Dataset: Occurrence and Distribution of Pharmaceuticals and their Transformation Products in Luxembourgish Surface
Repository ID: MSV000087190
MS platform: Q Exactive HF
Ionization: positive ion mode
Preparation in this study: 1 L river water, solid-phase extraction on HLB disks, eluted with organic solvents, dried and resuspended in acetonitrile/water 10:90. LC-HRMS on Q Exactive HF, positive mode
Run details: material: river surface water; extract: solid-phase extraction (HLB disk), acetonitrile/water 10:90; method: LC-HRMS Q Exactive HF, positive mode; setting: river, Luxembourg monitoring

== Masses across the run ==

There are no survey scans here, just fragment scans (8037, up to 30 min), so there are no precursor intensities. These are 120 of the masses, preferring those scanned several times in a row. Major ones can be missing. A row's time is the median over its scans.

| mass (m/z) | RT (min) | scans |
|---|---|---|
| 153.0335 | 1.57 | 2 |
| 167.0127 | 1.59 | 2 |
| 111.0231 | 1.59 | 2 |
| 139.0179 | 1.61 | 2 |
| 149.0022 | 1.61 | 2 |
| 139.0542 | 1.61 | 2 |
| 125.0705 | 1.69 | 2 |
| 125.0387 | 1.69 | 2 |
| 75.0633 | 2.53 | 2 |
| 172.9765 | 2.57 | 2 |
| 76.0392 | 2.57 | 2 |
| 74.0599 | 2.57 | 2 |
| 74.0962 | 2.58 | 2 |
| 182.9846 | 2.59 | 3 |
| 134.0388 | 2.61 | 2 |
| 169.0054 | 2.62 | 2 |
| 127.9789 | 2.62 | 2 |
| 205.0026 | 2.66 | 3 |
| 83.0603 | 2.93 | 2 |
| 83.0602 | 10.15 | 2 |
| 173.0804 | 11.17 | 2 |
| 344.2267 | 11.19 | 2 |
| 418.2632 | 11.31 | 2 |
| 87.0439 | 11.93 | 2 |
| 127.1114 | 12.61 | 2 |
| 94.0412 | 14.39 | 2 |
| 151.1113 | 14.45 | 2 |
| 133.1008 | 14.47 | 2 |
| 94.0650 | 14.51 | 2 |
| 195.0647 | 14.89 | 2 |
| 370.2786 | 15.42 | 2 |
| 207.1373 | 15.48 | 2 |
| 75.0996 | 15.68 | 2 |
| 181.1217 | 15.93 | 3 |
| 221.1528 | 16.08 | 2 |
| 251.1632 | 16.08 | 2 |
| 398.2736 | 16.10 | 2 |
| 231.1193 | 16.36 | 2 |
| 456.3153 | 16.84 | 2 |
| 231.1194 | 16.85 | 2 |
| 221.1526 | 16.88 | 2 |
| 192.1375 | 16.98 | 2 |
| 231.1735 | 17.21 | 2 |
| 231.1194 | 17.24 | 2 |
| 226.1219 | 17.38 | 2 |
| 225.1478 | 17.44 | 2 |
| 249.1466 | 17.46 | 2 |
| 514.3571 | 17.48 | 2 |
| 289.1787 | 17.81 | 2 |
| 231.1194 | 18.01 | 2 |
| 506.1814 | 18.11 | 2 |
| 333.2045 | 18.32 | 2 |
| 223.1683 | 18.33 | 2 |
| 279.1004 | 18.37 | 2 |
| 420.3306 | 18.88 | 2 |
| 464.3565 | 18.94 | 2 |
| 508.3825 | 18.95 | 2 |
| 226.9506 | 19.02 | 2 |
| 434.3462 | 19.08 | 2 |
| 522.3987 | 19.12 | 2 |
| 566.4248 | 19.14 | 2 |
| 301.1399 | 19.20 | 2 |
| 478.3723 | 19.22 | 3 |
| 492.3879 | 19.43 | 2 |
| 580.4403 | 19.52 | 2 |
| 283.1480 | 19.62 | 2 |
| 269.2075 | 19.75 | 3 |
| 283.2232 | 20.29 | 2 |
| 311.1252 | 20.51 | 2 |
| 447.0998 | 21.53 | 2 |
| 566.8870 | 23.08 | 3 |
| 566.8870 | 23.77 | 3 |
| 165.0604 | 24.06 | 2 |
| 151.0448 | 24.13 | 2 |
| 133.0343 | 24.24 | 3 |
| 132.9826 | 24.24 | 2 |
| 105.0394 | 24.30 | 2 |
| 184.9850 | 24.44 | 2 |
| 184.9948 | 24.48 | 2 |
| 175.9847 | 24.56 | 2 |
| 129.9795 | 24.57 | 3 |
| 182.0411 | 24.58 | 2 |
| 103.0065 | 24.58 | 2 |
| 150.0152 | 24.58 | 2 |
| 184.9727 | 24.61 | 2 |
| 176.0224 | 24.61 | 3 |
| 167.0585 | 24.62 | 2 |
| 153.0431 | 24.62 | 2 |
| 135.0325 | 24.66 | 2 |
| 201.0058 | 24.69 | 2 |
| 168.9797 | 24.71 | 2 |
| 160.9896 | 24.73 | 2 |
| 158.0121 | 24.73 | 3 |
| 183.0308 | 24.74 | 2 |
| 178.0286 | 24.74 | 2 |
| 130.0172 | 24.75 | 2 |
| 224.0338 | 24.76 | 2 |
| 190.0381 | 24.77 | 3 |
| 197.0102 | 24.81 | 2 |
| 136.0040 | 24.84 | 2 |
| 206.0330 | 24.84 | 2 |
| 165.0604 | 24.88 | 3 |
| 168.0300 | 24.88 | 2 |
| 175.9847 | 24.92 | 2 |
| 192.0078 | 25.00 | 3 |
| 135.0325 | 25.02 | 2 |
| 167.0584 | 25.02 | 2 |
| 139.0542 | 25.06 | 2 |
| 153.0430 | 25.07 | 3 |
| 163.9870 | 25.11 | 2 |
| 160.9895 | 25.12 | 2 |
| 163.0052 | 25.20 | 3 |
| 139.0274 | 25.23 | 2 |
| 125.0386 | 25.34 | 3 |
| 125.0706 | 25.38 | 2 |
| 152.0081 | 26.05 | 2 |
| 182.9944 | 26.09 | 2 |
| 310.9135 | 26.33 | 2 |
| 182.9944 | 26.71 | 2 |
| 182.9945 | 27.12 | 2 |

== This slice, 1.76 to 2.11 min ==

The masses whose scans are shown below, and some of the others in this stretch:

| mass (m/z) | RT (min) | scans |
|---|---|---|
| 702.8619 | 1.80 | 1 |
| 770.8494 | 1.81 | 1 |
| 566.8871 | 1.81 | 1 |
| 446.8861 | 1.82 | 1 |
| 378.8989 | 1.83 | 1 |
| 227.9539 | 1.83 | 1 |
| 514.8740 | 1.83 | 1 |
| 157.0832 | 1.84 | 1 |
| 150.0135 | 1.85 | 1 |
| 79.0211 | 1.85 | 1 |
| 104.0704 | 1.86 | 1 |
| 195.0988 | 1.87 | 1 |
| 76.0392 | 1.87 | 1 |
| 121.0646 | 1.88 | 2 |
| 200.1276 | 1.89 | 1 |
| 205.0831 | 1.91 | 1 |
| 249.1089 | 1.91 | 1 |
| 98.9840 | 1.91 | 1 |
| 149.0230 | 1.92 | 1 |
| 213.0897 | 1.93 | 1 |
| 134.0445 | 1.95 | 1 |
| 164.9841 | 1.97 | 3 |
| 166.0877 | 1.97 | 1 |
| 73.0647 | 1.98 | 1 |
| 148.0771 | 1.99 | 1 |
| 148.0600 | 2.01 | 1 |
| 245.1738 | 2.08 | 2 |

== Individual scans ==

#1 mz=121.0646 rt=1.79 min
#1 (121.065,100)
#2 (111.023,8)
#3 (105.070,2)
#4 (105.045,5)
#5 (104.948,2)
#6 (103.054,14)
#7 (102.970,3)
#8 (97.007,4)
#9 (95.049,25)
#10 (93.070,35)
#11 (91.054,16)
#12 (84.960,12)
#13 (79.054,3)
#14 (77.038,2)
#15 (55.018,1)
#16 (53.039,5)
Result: Composition C8H9O+; not identified further. Confidence 1.00.
Peak formulas, by exact mass: m/z 53.039 C4H5+; m/z 77.038 C6H5+; m/z 79.054 C6H7+; m/z 91.054 C7H7+; m/z 93.070 C7H9+; m/z 95.049 C6H7O+; m/z 103.054 C8H7+; m/z 121.065 precursor

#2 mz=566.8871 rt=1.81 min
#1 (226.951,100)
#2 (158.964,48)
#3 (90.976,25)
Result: Reads as salt cluster ion. Confidence 0.80.

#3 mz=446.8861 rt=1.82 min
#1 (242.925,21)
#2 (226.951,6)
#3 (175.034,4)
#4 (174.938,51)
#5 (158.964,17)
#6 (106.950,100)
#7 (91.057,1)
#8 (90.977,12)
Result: Reads as inorganic or metal-containing ion. Confidence 0.80.

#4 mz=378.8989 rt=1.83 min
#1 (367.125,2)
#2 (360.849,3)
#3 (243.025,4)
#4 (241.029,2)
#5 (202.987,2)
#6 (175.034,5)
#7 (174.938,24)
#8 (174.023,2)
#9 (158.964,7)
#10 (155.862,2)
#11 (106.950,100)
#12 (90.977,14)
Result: Reads as inorganic or metal-containing ion. Confidence 0.80.

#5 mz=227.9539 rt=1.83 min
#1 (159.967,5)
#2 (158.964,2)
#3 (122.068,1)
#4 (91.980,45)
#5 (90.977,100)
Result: Reads as inorganic or metal-containing ion. Confidence 0.80.

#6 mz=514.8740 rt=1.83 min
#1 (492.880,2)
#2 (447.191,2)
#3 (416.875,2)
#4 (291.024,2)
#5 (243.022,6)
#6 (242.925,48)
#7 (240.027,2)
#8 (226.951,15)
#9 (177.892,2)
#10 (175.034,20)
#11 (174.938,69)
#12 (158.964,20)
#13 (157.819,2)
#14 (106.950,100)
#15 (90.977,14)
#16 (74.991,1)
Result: Reads as inorganic or metal-containing ion. Confidence 0.80.

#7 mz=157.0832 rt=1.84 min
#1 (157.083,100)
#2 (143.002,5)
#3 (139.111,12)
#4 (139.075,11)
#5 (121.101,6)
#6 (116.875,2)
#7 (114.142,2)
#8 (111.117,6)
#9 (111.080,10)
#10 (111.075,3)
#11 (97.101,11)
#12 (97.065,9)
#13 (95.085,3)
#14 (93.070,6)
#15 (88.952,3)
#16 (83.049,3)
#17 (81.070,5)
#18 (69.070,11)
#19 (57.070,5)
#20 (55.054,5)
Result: Ion C6H14NaO3+, likely [M+Na]+ of C6H14O3; structure open.

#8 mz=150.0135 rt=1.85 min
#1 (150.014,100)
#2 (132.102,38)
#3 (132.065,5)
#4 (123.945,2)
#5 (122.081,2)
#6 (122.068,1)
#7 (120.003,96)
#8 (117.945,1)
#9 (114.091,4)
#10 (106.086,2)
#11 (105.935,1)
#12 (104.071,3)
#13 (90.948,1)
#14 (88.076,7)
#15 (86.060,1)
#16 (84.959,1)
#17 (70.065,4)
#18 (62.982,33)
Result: Losses from the precursor: CH2O to 120.003.

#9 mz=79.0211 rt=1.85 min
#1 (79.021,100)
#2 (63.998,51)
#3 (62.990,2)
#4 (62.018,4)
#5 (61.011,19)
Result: Dimethyl sulfoxide, C[S+](C)[O-]; C2H6OS, [M+H]+. No standard was run. Confidence 0.90.
Peak formulas, by exact mass: m/z 61.011 C2H5S+; m/z 79.021 precursor
Structure candidates for C2H6OS [M+H]+, most likely first: 90% Dimethyl sulfoxide, C[S+](C)[O-]; 10% other

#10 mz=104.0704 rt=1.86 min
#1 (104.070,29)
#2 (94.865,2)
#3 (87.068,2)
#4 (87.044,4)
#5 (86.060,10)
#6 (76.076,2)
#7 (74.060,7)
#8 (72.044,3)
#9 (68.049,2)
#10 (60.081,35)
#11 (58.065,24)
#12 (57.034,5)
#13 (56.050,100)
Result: Composition C4H10NO2+; not identified further. Confidence 1.00.
Peak formulas, by exact mass: m/z 56.050 C3H6N+; m/z 57.034 C3H5O+; m/z 58.065 C3H8N+; m/z 60.081 C3H10N+; m/z 74.060 C3H8NO+; m/z 86.060 C4H8NO+; m/z 104.070 precursor

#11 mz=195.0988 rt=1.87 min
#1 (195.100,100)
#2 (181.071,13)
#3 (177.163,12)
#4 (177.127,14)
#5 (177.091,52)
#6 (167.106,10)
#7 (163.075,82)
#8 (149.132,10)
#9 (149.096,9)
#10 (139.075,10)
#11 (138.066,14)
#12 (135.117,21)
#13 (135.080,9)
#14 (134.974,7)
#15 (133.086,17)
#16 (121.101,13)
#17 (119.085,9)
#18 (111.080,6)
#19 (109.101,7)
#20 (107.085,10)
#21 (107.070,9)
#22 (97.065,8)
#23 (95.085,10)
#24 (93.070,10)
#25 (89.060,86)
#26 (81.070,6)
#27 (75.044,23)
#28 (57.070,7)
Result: Best ion formula, uncertain: C9H16NaO3+. This spectrum alone may not be enough to confirm it.

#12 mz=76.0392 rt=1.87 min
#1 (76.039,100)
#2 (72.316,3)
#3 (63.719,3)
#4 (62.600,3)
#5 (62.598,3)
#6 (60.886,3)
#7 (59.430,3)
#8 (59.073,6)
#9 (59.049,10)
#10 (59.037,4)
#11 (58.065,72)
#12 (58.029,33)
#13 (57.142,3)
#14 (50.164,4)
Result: Composition C2H6NO2+; not identified further.

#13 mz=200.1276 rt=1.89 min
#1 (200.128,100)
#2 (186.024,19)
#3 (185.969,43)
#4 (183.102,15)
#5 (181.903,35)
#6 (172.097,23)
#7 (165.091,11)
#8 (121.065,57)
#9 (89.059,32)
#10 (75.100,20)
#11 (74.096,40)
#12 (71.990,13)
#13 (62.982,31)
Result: Composition C10H18NO3+; not identified further. Confidence 0.94.
Peak formulas, by exact mass: m/z 89.059 C4H9O2+; m/z 121.065 C8H9O+; m/z 165.091 C10H13O2+; m/z 172.097 C8H14NO3+; m/z 183.102 C10H15O3+; m/z 200.128 precursor

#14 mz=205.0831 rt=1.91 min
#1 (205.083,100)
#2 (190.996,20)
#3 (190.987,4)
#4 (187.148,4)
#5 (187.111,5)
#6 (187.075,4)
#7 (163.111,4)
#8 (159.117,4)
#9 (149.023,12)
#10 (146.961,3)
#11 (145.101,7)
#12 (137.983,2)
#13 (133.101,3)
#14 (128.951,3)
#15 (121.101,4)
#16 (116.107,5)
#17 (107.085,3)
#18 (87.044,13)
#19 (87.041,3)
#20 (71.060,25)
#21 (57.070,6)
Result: Composition C10H14NaO3+; not identified further. This ion alone may not settle the call.

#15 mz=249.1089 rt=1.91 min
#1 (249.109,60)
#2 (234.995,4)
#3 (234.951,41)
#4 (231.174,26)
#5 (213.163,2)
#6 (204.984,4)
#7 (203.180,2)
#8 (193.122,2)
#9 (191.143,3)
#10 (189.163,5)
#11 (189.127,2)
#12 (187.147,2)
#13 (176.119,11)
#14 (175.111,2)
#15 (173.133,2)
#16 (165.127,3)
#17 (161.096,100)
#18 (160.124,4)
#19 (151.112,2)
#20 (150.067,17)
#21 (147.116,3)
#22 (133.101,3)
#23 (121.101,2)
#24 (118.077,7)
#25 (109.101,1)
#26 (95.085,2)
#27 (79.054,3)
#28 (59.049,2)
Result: Ion C12H18NaO4+, likely [M+Na]+ of C12H18O4; structure open. This ion alone may not settle the call. Confidence 0.76.
Peak formulas, by exact mass: m/z 150.067 C9H10O2+•; m/z 161.096 C11H13O+; m/z 249.109 precursor

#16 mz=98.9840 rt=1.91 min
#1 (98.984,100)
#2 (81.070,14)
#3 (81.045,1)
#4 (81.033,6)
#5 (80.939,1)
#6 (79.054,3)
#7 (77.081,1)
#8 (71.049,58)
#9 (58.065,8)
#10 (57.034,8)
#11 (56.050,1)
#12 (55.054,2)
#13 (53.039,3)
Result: No annotation.

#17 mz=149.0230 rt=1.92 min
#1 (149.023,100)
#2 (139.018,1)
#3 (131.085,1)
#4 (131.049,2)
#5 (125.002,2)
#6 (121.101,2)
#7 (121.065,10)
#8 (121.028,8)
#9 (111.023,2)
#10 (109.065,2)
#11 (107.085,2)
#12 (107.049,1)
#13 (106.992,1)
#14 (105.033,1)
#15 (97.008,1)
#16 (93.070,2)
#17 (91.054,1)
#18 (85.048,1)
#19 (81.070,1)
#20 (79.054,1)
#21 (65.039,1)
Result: Composition C8H5O3+; not identified further. This scan alone may not settle the call.

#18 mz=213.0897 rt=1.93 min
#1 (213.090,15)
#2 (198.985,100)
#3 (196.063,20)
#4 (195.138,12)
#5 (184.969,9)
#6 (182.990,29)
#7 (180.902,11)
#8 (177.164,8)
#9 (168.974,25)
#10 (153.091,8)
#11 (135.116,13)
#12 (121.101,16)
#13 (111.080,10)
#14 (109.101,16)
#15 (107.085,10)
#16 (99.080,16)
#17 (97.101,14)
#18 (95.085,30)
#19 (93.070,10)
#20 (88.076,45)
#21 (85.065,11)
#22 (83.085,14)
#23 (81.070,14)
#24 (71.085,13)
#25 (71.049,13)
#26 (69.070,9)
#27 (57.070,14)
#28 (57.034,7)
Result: Losses from the precursor: NH3 to 196.063. Low-mass fragments fit 135.116 C10H15+, 121.101 C9H13+, 111.080 C7H11O+, 109.101 C8H13+, 107.085 C8H11+, 99.080 C6H11O+, 95.085 C7H11+, 93.070 C7H9+, 88.076 C4H10NO+, 85.065 C5H9O+, 83.085 C6H11+, 81.070 C6H9+, 71.085 C5H11+, 71.049 C4H7O+, 69.070 C5H9+, 57.070 C4H9+, 57.034 C3H5O+.

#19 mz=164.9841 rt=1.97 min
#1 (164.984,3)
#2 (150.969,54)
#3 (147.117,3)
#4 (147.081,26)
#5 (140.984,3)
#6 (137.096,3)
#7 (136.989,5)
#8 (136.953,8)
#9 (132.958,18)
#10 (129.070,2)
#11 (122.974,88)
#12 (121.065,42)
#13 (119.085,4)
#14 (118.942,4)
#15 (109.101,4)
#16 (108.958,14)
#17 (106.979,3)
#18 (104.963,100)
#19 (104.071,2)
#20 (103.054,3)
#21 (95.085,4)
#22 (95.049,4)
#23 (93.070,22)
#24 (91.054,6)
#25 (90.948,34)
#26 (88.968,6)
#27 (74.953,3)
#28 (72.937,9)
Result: Reads as iron adduct ion (FeC3H9O4+). Confidence 0.97.

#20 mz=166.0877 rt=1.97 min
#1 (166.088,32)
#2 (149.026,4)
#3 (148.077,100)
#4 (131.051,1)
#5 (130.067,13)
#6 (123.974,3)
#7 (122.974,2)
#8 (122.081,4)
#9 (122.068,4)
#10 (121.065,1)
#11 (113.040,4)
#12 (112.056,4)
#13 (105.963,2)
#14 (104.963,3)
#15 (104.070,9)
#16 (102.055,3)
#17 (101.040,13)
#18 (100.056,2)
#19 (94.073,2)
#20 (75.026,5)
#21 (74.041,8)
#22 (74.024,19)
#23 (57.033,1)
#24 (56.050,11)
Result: Losses from the precursor: H2O to 148.077, 2 H2O to 130.067. Low-mass fragments fit 104.070 C4H10NO2+, 74.024 C2H4NO2+, 56.050 C3H6N+.

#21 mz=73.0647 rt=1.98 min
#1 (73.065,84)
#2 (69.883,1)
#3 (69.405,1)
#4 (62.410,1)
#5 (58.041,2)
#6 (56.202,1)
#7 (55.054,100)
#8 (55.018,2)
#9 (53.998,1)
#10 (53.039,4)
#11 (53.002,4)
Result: Ion C4H9O+, likely [M+H]+ of C4H8O; structure open. Confidence 0.94.
Peak formulas, by exact mass: m/z 55.054 C4H7+; m/z 73.065 precursor
Structure candidates for C4H8O [M+H]+, most likely first: 25% Tetrahydrofuran, C1CCOC1; 8% Butanone, CCC(C)=O; 6% 2-methylpropanal, CC(C)C=O; 3% Cyclobutanol, OC1CCC1; 58% other

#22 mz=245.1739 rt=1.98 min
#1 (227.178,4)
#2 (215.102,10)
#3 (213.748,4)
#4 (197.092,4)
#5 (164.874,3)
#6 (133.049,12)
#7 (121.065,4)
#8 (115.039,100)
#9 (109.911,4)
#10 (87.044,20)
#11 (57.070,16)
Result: Ion C13H25O4+, likely [M+H]+ of C13H24O4; structure open. Confidence 0.80. Likely class: Fatty Acyls.
Peak formulas, by exact mass: m/z 57.070 C4H9+; m/z 87.044 C4H7O2+; m/z 115.039 C5H7O3+; m/z 121.065 C8H9O+; m/z 133.049 C5H9O4+

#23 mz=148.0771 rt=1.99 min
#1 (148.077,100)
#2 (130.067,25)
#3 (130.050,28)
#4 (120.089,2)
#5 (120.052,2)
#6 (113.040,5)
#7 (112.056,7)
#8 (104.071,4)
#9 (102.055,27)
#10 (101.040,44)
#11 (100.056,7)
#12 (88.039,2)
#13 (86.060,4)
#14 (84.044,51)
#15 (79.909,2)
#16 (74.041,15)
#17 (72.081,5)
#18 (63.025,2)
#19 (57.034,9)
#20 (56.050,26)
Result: Losses from the precursor: H2O to 130.067, 2 H2O to 112.056. Low-mass fragments fit 86.060 C4H8NO+, 72.081 C4H10N+, 57.034 C3H5O+, 56.050 C3H6N+.

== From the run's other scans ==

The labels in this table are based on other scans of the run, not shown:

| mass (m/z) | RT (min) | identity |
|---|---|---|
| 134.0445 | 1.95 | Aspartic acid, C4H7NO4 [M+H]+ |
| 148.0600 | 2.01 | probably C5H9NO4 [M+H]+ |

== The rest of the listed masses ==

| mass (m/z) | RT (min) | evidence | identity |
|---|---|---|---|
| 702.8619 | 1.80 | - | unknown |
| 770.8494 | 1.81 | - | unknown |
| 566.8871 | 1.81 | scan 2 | probably a salt cluster ion |
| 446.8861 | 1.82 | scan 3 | probably an inorganic or metal-containing ion |
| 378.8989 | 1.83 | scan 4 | probably an inorganic or metal-containing ion |
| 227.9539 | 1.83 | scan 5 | probably an inorganic or metal-containing ion |
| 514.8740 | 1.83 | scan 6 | probably an inorganic or metal-containing ion |
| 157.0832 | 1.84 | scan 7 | probably C6H14O3 [M+Na]+ |
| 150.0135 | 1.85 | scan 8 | unknown |
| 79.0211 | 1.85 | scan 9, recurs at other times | Dimethyl sulfoxide, C2H6OS [M+H]+, usually a lab contaminant (perhaps background, or a peak's tail) |
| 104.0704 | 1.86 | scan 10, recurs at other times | C4H10NO2+ (perhaps background, or a peak's tail) |
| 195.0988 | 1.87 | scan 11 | tentatively C9H16NaO3+ |
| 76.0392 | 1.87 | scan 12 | probably C2H6NO2+ |
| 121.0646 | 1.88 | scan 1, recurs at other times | C8H9O+ (perhaps background, or a peak's tail) |
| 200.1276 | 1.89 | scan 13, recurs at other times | C10H18NO3+ (perhaps background, or a peak's tail) |
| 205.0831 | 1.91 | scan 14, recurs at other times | probably C10H14NaO3+ (perhaps background, or a peak's tail) |
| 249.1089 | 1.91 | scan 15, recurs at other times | probably C12H18O4 [M+Na]+ (perhaps background, or a peak's tail) |
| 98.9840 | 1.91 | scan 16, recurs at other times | unknown (perhaps background, or a peak's tail) |
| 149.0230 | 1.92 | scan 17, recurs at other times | probably C8H5O3+ (perhaps background, or a peak's tail) |
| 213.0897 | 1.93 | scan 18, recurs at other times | unknown (perhaps background, or a peak's tail) |
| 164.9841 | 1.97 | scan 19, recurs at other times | probably an iron adduct ion (perhaps background, or a peak's tail) |
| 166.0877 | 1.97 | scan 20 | unknown |
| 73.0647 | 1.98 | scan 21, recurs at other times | probably C4H8O [M+H]+ (perhaps background, or a peak's tail) |
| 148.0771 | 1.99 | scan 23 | unknown |
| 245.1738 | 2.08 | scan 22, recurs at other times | probably C13H24O4 [M+H]+ (perhaps background, or a peak's tail) |